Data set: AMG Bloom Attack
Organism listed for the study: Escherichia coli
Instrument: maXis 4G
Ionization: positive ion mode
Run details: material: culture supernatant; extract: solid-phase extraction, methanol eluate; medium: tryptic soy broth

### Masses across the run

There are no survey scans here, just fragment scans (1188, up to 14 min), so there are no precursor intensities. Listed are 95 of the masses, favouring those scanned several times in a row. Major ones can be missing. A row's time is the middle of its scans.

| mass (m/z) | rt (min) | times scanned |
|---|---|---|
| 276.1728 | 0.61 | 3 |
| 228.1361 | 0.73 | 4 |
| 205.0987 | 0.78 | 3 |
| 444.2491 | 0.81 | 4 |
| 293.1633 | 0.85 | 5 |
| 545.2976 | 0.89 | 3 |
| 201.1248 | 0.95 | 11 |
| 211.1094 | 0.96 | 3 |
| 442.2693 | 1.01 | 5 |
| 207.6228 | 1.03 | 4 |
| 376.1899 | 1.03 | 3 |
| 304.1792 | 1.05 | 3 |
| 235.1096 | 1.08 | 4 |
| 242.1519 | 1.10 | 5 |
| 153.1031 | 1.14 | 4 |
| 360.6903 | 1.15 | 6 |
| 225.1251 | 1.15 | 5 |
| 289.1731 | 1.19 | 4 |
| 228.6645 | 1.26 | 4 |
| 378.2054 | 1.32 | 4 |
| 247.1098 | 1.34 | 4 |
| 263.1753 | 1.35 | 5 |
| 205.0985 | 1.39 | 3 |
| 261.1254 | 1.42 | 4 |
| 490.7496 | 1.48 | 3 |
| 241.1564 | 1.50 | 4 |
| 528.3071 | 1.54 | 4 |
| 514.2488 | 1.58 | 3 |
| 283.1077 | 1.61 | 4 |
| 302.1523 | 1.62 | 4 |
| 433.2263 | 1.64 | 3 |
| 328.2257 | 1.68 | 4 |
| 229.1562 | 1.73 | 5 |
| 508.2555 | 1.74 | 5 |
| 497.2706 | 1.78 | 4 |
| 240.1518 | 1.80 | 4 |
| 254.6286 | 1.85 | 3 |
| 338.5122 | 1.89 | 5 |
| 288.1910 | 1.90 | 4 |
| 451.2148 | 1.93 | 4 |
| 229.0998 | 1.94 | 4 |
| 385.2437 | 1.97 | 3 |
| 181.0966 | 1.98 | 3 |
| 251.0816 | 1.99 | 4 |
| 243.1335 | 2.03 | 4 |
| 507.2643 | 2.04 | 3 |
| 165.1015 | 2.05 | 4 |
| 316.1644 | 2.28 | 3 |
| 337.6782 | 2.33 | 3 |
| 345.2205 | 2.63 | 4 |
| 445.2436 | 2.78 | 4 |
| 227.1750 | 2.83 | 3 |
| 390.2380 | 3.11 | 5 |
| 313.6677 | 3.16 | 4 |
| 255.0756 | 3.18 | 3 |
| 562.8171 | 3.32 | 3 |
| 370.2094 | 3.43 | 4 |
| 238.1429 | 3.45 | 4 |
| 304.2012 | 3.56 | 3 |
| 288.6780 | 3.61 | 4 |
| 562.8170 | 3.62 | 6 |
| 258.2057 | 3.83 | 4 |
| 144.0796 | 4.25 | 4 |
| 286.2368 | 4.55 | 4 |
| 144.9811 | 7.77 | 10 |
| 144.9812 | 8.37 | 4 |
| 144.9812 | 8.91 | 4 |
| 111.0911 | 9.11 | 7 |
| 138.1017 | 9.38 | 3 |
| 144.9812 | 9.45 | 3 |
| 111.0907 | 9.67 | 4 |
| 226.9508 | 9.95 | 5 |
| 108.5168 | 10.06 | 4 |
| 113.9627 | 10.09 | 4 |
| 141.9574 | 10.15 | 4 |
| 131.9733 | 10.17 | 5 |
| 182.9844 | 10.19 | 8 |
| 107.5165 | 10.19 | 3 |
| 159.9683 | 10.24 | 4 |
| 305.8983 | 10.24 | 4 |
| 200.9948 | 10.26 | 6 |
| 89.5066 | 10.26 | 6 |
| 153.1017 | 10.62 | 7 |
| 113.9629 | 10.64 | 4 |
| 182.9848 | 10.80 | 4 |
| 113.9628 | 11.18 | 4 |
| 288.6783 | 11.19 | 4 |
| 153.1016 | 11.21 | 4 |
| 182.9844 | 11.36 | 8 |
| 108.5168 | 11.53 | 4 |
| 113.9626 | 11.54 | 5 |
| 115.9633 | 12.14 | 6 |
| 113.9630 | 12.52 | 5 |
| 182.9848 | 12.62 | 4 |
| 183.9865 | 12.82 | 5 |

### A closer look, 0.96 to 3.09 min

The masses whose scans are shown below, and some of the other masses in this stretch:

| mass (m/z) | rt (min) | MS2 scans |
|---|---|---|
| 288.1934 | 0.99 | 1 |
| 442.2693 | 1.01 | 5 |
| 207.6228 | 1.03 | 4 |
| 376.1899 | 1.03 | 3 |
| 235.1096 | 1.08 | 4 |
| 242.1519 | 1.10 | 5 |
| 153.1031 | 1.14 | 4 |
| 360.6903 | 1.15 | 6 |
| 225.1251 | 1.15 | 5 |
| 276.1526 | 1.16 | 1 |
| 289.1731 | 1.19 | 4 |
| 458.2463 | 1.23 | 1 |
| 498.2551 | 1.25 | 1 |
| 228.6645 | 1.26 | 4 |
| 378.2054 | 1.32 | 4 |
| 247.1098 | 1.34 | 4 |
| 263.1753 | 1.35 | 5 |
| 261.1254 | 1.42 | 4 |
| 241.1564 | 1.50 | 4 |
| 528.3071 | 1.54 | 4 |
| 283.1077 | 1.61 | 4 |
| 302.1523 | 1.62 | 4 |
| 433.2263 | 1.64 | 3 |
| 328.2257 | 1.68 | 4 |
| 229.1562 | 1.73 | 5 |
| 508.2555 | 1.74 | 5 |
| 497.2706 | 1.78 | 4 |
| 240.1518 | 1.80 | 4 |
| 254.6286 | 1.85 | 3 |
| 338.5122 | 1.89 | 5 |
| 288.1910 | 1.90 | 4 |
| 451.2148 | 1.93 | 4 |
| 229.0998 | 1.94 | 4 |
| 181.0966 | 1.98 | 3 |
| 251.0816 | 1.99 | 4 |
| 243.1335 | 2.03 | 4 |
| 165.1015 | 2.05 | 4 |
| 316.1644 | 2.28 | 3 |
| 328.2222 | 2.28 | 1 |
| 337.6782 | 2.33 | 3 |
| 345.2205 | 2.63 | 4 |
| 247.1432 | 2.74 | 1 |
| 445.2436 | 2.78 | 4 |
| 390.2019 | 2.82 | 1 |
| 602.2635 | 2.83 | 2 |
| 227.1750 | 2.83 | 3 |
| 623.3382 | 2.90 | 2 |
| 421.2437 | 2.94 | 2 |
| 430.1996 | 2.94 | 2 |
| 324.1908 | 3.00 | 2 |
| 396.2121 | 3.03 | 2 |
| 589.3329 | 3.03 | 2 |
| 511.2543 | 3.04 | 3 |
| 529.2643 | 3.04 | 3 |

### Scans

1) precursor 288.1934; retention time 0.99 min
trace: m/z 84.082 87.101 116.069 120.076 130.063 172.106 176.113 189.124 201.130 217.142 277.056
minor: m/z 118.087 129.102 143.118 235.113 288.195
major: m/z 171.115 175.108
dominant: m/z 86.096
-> Fragment formulas: 175.108 C7H15N2O3+, 143.118 C7H15N2O+, 118.087 C5H12NO2+, 86.096 C5H12N+. Tentatively Ile-Gly-Val, CCC(C)C(N)C(=O)NCC(=O)NC(C(=O)O)C(C)C or a related isomer (C13H25N3O4, [M+H]+). Class: Polypeptides.

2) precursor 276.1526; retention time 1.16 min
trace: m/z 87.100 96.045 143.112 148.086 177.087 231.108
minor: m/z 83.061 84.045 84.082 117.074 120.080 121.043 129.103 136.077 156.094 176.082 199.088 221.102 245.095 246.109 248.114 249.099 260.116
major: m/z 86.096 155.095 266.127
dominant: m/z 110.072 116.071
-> Small ions: 86.096 C5H12N+, 84.082 C5H10N+, 83.061 C4H7N2+. Often a marker: 86.096 (leucine or isoleucine immonium); isomers are possible.

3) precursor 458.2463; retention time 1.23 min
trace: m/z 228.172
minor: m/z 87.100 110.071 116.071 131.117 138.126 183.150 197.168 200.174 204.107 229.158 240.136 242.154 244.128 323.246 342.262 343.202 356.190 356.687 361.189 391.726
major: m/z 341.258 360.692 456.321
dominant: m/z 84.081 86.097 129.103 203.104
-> Small ions: 116.071 C5H10NO2+, 86.097 C5H12N+, 84.081 C5H10N+. Often a marker: 86.097 (leucine or isoleucine immonium), 84.081 (lysine or pipecolate immonium); isomers are possible.

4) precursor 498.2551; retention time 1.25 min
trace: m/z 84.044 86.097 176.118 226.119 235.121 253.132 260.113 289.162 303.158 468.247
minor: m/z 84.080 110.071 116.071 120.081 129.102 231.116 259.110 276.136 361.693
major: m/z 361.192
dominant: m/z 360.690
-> Small ions: 116.071 C5H10NO2+, 84.080 C5H10N+.

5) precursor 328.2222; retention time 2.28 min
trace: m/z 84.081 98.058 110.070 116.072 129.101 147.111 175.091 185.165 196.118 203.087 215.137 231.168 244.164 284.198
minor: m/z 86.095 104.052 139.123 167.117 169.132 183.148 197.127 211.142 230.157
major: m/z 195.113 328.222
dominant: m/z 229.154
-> Likely formula C16H29N3O4 ([M+H]+, ion C16H30N3O4+). Class: Carboxylic acids and derivatives.

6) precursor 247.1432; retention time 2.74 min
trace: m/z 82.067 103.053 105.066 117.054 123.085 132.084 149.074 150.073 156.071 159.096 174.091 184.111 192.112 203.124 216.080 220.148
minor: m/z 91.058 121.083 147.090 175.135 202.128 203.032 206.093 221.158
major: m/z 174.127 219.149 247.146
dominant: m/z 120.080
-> Losses from the precursor: CO to 219.149. Fragments: 219.149 C13H19N2O+, 174.127 C12H16N+, 147.090 C9H11N2+, 120.080 C8H10N+, 105.066 C3H9N2O2+. Tentative composition C14H19N2O2+.

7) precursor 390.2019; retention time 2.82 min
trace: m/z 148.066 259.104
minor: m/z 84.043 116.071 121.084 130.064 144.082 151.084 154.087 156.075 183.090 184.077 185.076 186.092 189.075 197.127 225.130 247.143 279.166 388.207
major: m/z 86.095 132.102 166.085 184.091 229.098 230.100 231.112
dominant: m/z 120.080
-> Peaks explained: 132.102 C6H14NO2+, 120.080 C8H10N+, 86.095 C5H12N+. Tentative composition C20H28N3O5+.

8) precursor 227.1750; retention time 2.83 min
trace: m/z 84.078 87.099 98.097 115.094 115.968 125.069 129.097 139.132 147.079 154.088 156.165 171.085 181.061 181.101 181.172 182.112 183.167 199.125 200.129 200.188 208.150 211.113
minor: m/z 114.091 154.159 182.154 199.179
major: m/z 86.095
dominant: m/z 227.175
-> Fragment formulas: 199.179 C11H23N2O+, 182.154 C11H20NO+, 154.159 C10H20N+, 114.091 C6H12NO+, 86.095 C5H12N+. Likely formula C12H22N2O2 ([M+H]+, ion C12H23N2O2+). Class: Carboxylic acids and derivatives.
Chance of each structure for C12H22N2O2 [M+H]+: Cyclo(L-leucyl-leucyl), CC(C)CC1NC(=O)C(CC(C)C)NC1=O: 0.51 | Cyclo-(Leu-Ile), CCC(C)C1N=C(O)C(CC(C)C)N=C1O: 0.04 | other: 0.45

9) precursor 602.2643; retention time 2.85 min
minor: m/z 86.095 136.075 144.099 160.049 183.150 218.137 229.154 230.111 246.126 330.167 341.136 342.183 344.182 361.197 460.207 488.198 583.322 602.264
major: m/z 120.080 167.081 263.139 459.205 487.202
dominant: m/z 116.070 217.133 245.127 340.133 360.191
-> Assigned product ions: 245.127 C14H17N2O2+, 217.133 C13H17N2O+, 116.070 C5H10NO2+. Likely formula C29H39N5O7S ([M+H]+, ion C29H40N5O7S+).
Chance of each structure for C29H39N5O7S [M+H]+: CSCCC(NC(=O)C1CCC(=O)N1)C(=O)N1CCCC1C(=O)NC(Cc1ccccc1)C(=O)N1CCCC1C(=O)O (in silico): 0.22 | other: 0.78

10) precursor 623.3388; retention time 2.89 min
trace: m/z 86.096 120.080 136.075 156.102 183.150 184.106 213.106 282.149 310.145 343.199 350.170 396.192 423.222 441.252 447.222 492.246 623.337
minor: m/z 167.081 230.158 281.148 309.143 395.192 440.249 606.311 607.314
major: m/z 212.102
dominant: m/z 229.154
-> Losses from the precursor: NH3 to 606.311. Fragments: 606.311 C29H44N5O9+, 229.154 C11H21N2O3+, 212.102 C9H14N3O3+. Likely formula C29H46N6O9 ([M+H]+, ion C29H47N6O9+).

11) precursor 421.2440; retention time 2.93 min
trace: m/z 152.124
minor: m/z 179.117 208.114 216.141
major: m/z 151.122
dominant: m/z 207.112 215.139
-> Fragment formulas: 215.139 C10H19N2O3+, 207.112 C11H15N2O2+, 179.117 C10H15N2O+, 151.122 C9H15N2+. Likely formula C21H32N4O5 ([M+H]+, ion C21H33N4O5+). Class: Carboxylic acids and derivatives.

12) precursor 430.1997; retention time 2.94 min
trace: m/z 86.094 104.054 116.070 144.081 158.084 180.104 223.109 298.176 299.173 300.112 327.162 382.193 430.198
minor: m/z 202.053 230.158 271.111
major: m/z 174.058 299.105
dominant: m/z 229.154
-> Fragment formulas: 299.105 C13H19N2O4S+, 271.111 C12H19N2O3S+, 229.154 C11H21N2O3+, 202.053 C8H12NO3S+, 174.058 C7H12NO2S+. Likely formula C19H31N3O6S ([M+H]+, ion C19H32N3O6S+). Class: Carboxylic acids and derivatives.

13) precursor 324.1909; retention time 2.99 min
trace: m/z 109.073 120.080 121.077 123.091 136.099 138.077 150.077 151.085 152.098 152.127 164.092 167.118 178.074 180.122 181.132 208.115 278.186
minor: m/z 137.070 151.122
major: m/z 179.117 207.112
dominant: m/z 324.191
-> Assigned ions: 207.112 C11H15N2O2+, 179.117 C10H15N2O+. Likely formula C16H25N3O4 ([M+H]+, ion C16H26N3O4+). Class: Carboxylic acids and derivatives.

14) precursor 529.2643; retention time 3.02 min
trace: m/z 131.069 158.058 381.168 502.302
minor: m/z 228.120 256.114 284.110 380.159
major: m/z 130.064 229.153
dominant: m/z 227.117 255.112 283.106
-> Tentative composition C27H37N4O7+. Another ion of the same compound would help confirm this.

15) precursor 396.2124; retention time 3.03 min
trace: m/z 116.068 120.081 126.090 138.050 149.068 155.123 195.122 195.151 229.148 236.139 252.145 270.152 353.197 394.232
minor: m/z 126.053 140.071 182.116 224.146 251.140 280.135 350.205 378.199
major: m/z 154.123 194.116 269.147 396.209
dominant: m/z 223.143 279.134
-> Losses from the precursor: CH2O2 to 350.205. Fragment formulas: 279.134 C14H19N2O4+, 223.143 C12H19N2O2+, 194.116 C11H16NO2+. Likely formula C19H29N3O6 ([M+H]+, ion C19H30N3O6+). Class: Carboxylic acids and derivatives.

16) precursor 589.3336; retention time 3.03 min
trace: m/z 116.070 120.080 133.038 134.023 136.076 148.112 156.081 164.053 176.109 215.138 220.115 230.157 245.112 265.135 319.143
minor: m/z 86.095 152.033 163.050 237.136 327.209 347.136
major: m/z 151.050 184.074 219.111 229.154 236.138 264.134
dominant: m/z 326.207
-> Assigned ions: 326.207 C16H28N3O4+, 264.134 C13H18N3O3+, 236.138 C12H18N3O2+, 229.154 C11H21N2O3+, 219.111 C12H15N2O2+, 151.050 C7H7N2O2+. Likely formula C29H44N6O7 ([M+H]+, ion C29H45N6O7+).

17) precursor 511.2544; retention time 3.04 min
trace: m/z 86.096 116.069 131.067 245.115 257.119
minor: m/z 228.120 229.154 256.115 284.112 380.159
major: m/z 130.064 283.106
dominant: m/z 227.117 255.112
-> Assigned ions: 380.159 C21H22N3O4+, 283.106 C16H15N2O3+, 255.112 C15H15N2O2+, 229.154 C11H21N2O3+, 227.117 C14H15N2O+, 130.064 C9H8N+. Likely formula C27H34N4O6 ([M+H]+, ion C27H35N4O6+).

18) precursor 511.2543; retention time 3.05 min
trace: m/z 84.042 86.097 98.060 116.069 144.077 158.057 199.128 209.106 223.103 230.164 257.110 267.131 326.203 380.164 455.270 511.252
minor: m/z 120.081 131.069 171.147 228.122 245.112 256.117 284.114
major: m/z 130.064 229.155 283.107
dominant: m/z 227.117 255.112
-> Fragments: 255.112 C15H15N2O2+, 227.117 C14H15N2O+, 130.064 C9H8N+. Likely formula C27H34N4O6 ([M+H]+, ion C27H35N4O6+).

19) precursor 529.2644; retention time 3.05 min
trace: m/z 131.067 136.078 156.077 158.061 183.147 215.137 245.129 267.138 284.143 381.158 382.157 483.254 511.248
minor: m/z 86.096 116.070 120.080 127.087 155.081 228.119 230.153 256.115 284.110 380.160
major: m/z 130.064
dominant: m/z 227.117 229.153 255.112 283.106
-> Composition C27H37N4O7+; not identified further. Another ion of the same compound would help confirm this.

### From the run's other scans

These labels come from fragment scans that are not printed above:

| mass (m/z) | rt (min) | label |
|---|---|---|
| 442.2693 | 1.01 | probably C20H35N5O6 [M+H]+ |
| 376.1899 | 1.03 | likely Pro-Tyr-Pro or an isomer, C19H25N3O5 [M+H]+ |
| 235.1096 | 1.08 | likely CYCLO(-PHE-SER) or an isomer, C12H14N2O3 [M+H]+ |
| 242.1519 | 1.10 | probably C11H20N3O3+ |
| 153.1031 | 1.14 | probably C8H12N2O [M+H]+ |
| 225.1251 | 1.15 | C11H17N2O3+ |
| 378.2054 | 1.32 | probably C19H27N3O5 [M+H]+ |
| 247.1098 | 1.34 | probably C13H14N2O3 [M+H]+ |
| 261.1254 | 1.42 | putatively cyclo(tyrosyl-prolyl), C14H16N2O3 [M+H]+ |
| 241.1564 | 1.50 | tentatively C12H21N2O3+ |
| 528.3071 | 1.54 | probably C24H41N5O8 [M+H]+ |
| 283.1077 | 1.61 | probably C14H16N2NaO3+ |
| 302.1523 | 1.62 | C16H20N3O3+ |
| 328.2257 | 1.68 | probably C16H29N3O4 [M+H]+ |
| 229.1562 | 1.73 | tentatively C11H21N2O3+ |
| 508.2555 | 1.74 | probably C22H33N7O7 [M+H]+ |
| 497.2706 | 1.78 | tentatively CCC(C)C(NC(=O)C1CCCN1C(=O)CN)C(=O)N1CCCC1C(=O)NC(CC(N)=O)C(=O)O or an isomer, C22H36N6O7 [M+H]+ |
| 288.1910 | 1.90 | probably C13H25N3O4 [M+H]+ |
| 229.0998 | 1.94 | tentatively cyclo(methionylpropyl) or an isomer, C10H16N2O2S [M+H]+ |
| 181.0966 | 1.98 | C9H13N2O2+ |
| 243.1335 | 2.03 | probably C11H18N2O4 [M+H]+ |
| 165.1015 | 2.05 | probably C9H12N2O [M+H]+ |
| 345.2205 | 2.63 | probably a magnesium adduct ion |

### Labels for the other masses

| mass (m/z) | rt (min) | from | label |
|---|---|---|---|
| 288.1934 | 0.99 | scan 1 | tentatively Ile-Gly-Val or an isomer, C13H25N3O4 [M+H]+ |
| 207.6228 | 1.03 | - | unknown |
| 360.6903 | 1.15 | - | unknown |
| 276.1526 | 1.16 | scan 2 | unknown |
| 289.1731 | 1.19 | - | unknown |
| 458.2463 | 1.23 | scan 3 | unknown |
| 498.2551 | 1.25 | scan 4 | unknown |
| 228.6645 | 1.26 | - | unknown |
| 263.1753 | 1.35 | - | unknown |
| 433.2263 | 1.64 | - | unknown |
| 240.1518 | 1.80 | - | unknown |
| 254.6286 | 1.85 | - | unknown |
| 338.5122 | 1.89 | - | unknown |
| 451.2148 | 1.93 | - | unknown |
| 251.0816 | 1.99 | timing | probably [M+Na]+ of the molecule that gives 229.0998 (tentatively cyclo(methionylpropyl) or an isomer) |
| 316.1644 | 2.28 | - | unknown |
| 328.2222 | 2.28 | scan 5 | probably C16H29N3O4 [M+H]+ |
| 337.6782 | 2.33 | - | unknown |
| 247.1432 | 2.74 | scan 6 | tentatively C14H19N2O2+ |
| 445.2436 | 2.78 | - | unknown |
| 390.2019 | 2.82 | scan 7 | tentatively C20H28N3O5+ |
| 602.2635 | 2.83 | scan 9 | probably C29H39N5O7S [M+H]+ |
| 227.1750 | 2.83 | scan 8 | probably C12H22N2O2 [M+H]+ |
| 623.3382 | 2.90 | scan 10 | probably C29H46N6O9 [M+H]+ |
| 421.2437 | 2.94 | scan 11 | probably C21H32N4O5 [M+H]+ |
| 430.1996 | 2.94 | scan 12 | probably C19H31N3O6S [M+H]+ |
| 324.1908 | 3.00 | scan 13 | probably C16H25N3O4 [M+H]+ |
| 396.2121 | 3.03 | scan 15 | probably C19H29N3O6 [M+H]+ |
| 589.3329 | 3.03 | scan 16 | probably C29H44N6O7 [M+H]+ |
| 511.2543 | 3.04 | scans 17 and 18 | probably C27H34N4O6 [M+H]+ |
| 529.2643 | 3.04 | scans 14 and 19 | tentatively C27H37N4O7+ |

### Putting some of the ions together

- At 1.94 min, 2 masses probably come from one molecule, tentatively cyclo(methionylpropyl) or an isomer (C10H16N2O2S): 229.0998 [M+H]+ and 251.0816 [M+Na]+.